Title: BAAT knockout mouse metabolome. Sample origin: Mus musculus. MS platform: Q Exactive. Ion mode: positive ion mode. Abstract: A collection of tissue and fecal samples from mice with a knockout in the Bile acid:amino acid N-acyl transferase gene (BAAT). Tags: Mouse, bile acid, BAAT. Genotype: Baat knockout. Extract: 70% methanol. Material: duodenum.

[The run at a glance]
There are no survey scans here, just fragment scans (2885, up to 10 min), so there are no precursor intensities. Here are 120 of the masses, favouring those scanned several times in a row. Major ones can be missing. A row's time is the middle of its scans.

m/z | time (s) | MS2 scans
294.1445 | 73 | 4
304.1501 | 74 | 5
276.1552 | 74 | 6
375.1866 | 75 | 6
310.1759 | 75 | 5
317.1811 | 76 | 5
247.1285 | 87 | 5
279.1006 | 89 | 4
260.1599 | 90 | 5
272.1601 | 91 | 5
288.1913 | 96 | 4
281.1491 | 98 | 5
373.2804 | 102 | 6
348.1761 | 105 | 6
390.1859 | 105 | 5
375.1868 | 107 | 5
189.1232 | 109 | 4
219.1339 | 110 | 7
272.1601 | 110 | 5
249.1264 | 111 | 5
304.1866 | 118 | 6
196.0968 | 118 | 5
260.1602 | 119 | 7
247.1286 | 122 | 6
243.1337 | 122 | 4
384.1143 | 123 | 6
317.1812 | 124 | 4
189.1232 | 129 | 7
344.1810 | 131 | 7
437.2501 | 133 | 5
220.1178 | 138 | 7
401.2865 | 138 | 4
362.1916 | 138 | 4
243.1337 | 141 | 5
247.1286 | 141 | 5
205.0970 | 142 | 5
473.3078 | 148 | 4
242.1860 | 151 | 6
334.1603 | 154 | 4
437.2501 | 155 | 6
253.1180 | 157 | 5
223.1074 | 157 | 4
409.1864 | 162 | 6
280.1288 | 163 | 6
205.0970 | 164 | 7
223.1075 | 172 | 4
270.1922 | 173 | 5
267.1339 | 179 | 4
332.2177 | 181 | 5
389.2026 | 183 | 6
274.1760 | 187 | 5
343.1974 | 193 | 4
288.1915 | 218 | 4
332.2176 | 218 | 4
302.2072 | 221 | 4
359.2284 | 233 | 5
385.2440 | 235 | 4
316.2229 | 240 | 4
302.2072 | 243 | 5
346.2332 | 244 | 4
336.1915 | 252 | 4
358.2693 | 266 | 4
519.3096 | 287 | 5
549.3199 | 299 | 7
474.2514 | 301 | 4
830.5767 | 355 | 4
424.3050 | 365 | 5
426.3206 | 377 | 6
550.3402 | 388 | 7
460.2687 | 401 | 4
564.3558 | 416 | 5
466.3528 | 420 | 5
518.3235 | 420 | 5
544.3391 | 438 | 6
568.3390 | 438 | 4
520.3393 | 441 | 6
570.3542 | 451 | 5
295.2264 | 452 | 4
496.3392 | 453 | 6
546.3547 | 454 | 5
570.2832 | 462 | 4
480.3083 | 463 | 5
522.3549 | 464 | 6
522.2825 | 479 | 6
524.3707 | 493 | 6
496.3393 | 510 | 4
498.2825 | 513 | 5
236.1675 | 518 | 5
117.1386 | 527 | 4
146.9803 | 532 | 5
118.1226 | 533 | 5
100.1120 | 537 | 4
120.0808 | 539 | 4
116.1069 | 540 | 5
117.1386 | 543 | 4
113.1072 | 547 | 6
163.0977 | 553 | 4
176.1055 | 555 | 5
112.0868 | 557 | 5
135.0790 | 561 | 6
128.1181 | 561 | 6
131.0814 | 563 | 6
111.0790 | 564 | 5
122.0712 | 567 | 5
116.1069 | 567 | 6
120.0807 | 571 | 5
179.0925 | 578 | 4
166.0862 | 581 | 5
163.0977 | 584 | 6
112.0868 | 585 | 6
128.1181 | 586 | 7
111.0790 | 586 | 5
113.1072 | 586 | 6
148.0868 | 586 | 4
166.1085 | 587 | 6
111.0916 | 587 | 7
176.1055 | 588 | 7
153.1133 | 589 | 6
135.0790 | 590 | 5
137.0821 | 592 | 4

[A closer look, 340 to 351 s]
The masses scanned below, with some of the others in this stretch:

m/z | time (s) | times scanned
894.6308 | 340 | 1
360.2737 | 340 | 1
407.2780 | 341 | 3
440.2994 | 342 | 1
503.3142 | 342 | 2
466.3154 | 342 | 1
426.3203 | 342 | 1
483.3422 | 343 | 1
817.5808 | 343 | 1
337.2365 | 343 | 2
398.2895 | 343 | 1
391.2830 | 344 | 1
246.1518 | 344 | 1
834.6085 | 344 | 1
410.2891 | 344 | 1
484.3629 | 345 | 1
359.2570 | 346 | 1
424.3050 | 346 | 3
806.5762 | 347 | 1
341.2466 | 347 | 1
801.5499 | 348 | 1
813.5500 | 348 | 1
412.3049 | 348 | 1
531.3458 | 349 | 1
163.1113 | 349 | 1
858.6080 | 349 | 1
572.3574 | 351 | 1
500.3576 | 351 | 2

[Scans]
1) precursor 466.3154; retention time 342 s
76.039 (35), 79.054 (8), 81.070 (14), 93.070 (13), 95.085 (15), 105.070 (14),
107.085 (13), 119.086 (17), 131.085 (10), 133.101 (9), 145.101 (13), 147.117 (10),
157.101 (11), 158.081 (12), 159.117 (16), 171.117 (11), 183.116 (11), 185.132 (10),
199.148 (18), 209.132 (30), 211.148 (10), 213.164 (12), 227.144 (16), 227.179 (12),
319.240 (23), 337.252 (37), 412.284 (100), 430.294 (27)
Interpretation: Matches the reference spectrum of glycocholic acid. Formula C26H43NO6, ion [M+H]+, structure CC(CCC(=O)NCC(=O)O)C1CCC2C3C(O)CC4CC(O)CCC4(C)C3CC(O)C12C.

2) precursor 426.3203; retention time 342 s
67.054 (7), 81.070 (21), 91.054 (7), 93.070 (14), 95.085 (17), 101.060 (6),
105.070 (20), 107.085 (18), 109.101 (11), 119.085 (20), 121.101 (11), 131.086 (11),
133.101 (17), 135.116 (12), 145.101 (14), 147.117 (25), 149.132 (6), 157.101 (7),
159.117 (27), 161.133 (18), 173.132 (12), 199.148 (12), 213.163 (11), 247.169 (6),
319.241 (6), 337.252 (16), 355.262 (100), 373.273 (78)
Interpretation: Likely Muricholic acid, CC(CCC(=O)O)C1CCC2C3C(O)C(O)C4CC(O)CCC4(C)C3CCC12C (C24H40O5, [M+NH4]+). Class: Steroids and steroid derivatives.
Structure candidates for C24H40O5 [M+NH4]+, most likely first: Muricholic acid, CC(CCC(=O)O)C1CCC2C3C(O)C(O)C4CC(O)CCC4(C)C3CCC12C (71%); CC(CCC(=O)O)C1CCC2C3C(O)CC4CC(O)CCC4(C)C3C(O)CC12C (5%); something else (24%)

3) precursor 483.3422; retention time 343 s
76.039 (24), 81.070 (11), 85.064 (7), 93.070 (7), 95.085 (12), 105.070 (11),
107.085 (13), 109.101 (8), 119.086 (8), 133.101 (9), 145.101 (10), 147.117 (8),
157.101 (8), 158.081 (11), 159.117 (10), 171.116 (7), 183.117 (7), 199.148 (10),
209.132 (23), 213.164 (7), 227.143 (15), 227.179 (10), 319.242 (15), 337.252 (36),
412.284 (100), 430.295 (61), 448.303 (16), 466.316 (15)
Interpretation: Appears at about the same time as scan 1, and the two masses fit one molecule, C26H43NO6, as [M+H]+ there and [M+NH4]+ here. Level 3: C26H43NO6 | [M+NH4]+ | glycocholic acid or isomer | CC(CCC(=O)NCC(=O)O)C1CCC2C3C(O)CC4CC(O)CCC4(C)C3CC(O)C12C. Belongs to Lipids and lipid-like molecules / Steroids and steroid derivatives.

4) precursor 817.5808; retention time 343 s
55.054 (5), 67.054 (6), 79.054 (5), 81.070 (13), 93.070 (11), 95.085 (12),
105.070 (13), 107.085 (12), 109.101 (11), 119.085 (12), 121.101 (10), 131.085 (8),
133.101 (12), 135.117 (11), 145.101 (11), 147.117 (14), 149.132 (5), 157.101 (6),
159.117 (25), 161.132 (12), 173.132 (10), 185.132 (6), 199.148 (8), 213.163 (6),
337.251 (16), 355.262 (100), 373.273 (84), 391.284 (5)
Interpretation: Appears at about the same time as scan 2, and the two masses fit one molecule, C24H40O5, as [M+NH4]+ there and [2M+H]+ here. The ion is then C48H81O10+.

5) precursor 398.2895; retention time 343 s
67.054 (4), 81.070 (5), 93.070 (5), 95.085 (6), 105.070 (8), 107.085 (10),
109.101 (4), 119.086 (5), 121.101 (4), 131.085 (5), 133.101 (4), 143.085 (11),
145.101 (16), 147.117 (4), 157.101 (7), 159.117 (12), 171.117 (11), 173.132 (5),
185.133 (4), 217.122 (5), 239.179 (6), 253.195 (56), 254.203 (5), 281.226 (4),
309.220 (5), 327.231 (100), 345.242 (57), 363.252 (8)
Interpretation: Composition C22H40NO5+; not identified further. Class: Steroids and steroid derivatives.

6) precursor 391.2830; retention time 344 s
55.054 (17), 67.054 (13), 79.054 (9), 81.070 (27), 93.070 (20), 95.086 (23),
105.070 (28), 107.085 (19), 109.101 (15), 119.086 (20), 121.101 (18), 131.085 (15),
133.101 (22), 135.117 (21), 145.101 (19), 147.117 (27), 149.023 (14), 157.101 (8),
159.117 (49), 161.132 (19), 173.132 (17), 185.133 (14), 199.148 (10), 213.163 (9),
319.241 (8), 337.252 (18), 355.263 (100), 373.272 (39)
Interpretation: Elutes with scan 2, and the two masses fit one molecule, C24H40O5, as [M+NH4]+ there and [M+H-H2O]+ here. That would make the ion C24H39O4+.

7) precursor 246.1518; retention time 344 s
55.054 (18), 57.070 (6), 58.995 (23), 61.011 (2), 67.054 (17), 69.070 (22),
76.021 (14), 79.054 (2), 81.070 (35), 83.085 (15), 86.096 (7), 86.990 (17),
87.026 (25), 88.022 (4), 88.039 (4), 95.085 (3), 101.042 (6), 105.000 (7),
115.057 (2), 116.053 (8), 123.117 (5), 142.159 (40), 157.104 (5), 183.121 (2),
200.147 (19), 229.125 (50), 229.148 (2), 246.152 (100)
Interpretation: Mass differences fit NH3 to 229.125, CH2O2 to 200.147. Likely 2-octyl-1,3-thiazolidine-4-carboxylic acid, CCCCCCCCC1NC(C(=O)O)CS1 (C12H23NO2S, [M+H]+).
Structure candidates for C12H23NO2S [M+H]+, most likely first: 2-octyl-1,3-thiazolidine-4-carboxylic acid, CCCCCCCCC1NC(C(=O)O)CS1 (70%); something else (30%)

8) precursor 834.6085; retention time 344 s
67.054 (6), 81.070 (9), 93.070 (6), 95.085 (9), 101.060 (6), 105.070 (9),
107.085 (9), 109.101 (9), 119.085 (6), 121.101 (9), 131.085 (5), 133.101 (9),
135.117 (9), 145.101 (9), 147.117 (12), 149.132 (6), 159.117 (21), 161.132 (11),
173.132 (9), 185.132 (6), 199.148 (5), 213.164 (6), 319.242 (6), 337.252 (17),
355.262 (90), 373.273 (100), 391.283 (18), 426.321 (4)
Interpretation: Comes out with scan 2, and the two masses fit one molecule, C24H40O5, as [M+NH4]+ there and [2M+NH4]+ here. So this ion is probably C48H84NO10+.

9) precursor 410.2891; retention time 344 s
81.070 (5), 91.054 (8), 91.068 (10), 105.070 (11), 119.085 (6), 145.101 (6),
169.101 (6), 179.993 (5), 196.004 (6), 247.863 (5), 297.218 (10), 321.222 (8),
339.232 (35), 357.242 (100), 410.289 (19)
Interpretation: Likely formula C23H36O5 ([M+NH4]+, ion C23H40NO5+). Class: Steroids and steroid derivatives.
Structure candidates for C23H36O5 [M+NH4]+, most likely first: CC(CC(=O)O)C1CCC2C3C(O)CC4CC(=O)CCC4(C)C3CC(O)C12C (37%); CC12CCC(=O)CC1CC(O)C1C2CC(O)C2(C)C(CCCC(=O)O)CCC12 (7%); CC(CCC(=O)O)C1CCC2C3C(O)CC4CC(O)CCC4(C)C3CC3OC312 (6%); 20,22-dihydrodigoxigenin, CC12CCC(O)CC1CCC1C2CC(O)C2(C)C(C3COC(=O)C3)CCC12O (4%); something else (46%)

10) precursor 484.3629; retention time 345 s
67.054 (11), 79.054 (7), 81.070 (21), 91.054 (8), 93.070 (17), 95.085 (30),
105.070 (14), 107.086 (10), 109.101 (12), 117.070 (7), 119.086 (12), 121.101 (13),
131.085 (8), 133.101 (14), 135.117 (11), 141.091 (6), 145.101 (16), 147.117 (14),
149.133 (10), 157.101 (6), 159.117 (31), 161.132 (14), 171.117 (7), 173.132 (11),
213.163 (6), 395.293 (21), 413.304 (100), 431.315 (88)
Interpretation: Likely formula C27H46O6 ([M+NH4]+, ion C27H50NO6+).
Structure candidates for C27H46O6 [M+NH4]+, most likely first: CC(CCC(O)C(C)C(=O)O)C1CCC2C3C(O)CC4CC(O)CCC4(C)C3CC(O)C12C (16%); CC(CCCC(CO)C(=O)O)C1CCC2C3C(O)CC4CC(O)CCC4(C)C3CC(O)C12C (15%); CC(CC(O)CC(C)C1CCC2C3C(O)CC4CC(O)CCC4(C)C3CC(O)C12C)C(=O)O (9%); CC(CCCC(C)C1CCC2C3C(O)C(O)C4CC(O)CCC4(C)C3CC(O)C12C)C(=O)O (4%); CC(CCC(O)C(C)C1CCC2C3C(O)CC4CC(O)CCC4(C)C3CC(O)C12C)C(=O)O (3%); something else (53%)

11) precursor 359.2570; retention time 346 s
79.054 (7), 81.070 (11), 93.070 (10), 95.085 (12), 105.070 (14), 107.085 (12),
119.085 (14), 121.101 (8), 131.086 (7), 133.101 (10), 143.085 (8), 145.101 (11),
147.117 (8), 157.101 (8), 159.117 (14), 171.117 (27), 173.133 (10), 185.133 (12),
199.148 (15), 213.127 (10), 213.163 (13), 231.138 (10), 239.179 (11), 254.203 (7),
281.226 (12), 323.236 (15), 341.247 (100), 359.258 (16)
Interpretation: Composition C23H35O3+; not identified further.

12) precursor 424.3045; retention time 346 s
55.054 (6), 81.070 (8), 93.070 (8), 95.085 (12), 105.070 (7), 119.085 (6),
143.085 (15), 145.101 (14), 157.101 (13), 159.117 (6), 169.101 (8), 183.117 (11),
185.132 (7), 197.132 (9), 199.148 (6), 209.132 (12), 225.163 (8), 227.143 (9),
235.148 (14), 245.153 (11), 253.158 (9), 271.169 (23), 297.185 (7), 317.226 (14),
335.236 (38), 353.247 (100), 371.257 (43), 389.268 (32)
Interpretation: Composition C24H42NO5+; not identified further. Class: Steroids and steroid derivatives.

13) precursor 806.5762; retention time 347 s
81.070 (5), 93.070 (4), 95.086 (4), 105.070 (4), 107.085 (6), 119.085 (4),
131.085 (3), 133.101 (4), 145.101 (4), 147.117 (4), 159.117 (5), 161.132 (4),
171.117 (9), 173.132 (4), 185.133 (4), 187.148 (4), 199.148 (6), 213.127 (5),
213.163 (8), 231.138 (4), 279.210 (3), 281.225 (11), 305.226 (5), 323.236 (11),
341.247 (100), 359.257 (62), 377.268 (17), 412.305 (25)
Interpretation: Best ion formula, uncertain: C46H80NO10+. Another ion of the same compound would help confirm this.

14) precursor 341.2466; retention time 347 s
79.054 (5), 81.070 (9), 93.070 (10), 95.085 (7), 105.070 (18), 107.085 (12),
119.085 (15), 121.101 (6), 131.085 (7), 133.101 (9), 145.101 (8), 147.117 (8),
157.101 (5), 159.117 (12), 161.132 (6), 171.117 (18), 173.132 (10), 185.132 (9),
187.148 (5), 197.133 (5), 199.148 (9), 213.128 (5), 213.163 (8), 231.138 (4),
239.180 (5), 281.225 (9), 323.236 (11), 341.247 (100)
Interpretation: Composition C23H33O2+; not identified further. Class: Steroids and steroid derivatives.

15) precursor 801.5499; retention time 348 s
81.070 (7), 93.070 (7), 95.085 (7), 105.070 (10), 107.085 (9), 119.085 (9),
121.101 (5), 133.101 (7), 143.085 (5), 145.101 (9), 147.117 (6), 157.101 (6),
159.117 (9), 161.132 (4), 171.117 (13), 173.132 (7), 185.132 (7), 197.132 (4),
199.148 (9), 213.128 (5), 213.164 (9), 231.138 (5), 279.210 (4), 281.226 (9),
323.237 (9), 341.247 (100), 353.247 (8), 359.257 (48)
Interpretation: Fragments with one fitting formula: 171.117 C13H15+, 159.117 C12H15+, 119.085 C9H11+, 107.085 C8H11+, 105.070 C8H9+. No confident formula. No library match.

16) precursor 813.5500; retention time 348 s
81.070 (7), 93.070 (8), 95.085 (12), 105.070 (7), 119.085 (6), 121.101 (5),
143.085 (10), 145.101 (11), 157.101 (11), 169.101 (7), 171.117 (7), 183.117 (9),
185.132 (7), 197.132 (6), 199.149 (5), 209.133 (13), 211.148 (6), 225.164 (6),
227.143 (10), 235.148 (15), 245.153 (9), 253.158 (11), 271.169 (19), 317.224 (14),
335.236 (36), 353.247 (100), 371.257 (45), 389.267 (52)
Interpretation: Composition C48H77O10+; not identified further. Class: Steroids and steroid derivatives.

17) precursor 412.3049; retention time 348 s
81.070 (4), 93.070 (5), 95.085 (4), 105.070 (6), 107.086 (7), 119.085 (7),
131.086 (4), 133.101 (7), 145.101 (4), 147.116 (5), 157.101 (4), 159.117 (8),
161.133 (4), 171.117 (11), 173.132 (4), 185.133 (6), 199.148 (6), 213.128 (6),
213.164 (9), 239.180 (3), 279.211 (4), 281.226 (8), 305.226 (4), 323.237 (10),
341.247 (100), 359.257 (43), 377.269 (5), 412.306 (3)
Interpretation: Composition C23H42NO5+; not identified further. Class: Steroids and steroid derivatives.

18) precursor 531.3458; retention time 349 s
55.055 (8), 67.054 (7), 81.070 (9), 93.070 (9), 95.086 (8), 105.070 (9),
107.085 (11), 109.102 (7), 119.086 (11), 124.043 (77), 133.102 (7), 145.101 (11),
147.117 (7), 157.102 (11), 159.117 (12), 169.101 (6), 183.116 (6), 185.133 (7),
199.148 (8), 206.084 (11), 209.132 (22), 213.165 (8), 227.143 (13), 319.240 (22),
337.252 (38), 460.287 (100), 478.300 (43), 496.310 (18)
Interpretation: Likely formula C27H47NO6S ([M+NH4]+, ion C27H51N2O6S+). Class: Steroids and steroid derivatives.
Structure candidates for C27H47NO6S [M+NH4]+, most likely first: CC(CCC(=O)NCCS(C)(=O)=O)C1CCC2C3C(O)CC4CC(O)CCC4(C)C3CC(O)C12C (45%); something else (55%)

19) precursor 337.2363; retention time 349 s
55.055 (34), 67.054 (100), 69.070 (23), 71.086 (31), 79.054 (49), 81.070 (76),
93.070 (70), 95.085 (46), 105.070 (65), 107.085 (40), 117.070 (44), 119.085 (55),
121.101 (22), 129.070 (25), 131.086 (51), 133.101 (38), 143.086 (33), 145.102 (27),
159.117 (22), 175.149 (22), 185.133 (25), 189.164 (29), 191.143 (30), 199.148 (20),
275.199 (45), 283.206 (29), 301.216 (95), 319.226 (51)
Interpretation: Likely formula C20H32O4 ([M+H]+, ion C20H33O4+).
Structure candidates for C20H32O4 [M+H]+, most likely first: PGB1, CCCCCC(O)C=CC1=C(CCCCCCC(=O)O)C(=O)CC1 (16%); something else (84%)

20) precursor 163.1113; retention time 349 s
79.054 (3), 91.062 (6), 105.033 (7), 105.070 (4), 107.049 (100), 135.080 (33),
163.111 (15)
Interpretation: Composition C11H15O+; not identified further.

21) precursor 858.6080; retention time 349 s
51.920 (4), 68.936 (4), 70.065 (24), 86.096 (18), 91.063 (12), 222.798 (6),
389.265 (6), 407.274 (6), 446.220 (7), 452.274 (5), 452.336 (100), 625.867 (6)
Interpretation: Best ion formula, uncertain: C50H84NO10+. Another ion of the same compound would help confirm this.

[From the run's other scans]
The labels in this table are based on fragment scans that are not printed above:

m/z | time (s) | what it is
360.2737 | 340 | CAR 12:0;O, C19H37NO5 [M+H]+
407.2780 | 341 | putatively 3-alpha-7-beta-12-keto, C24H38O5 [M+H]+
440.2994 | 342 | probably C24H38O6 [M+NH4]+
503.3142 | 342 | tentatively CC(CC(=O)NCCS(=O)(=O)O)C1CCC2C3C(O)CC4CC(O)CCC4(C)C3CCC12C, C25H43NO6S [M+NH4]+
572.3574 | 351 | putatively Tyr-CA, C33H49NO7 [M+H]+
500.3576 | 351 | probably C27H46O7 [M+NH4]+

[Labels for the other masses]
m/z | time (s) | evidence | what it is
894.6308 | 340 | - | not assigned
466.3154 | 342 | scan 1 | putatively glycocholic acid, C26H43NO6 [M+H]+
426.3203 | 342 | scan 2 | likely Muricholic acid, C24H40O5 [M+NH4]+
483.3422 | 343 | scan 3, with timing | probably [M+NH4]+ of the molecule that gives 466.3154 (putatively glycocholic acid)
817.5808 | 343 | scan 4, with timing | probably [2M+H]+ of the molecule that gives 426.3203 (likely Muricholic acid)
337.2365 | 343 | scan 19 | probably C20H32O4 [M+H]+
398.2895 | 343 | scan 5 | C22H40NO5+
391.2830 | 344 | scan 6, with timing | probably [M+H-H2O]+ of the molecule that gives 426.3203 (likely Muricholic acid)
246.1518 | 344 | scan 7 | likely 2-octyl-1,3-thiazolidine-4-carboxylic acid, C12H23NO2S [M+H]+
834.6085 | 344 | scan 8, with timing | probably [2M+NH4]+ of the molecule that gives 426.3203 (likely Muricholic acid)
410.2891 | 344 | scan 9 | probably C23H36O5 [M+NH4]+
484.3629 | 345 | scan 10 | probably C27H46O6 [M+NH4]+
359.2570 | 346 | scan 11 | C23H35O3+
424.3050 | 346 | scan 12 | C24H42NO5+
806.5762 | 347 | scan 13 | tentatively C46H80NO10+
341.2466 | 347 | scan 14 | C23H33O2+
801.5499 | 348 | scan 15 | not assigned
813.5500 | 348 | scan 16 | C48H77O10+
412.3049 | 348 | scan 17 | C23H42NO5+
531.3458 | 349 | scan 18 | probably C27H47NO6S [M+NH4]+
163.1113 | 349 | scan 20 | C11H15O+
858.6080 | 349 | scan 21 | tentatively C50H84NO10+

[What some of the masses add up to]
- At 342 s, 2 masses probably come from one molecule, putatively glycocholic acid (C26H43NO6): 466.3154 [M+H]+ and 483.3422 [M+NH4]+.
- At 342 s, 4 masses probably come from one molecule, likely Muricholic acid (C24H40O5): 426.3203 [M+NH4]+, 391.2830 [M+H-H2O]+, 817.5808 [2M+H]+ and 834.6085 [2M+NH4]+.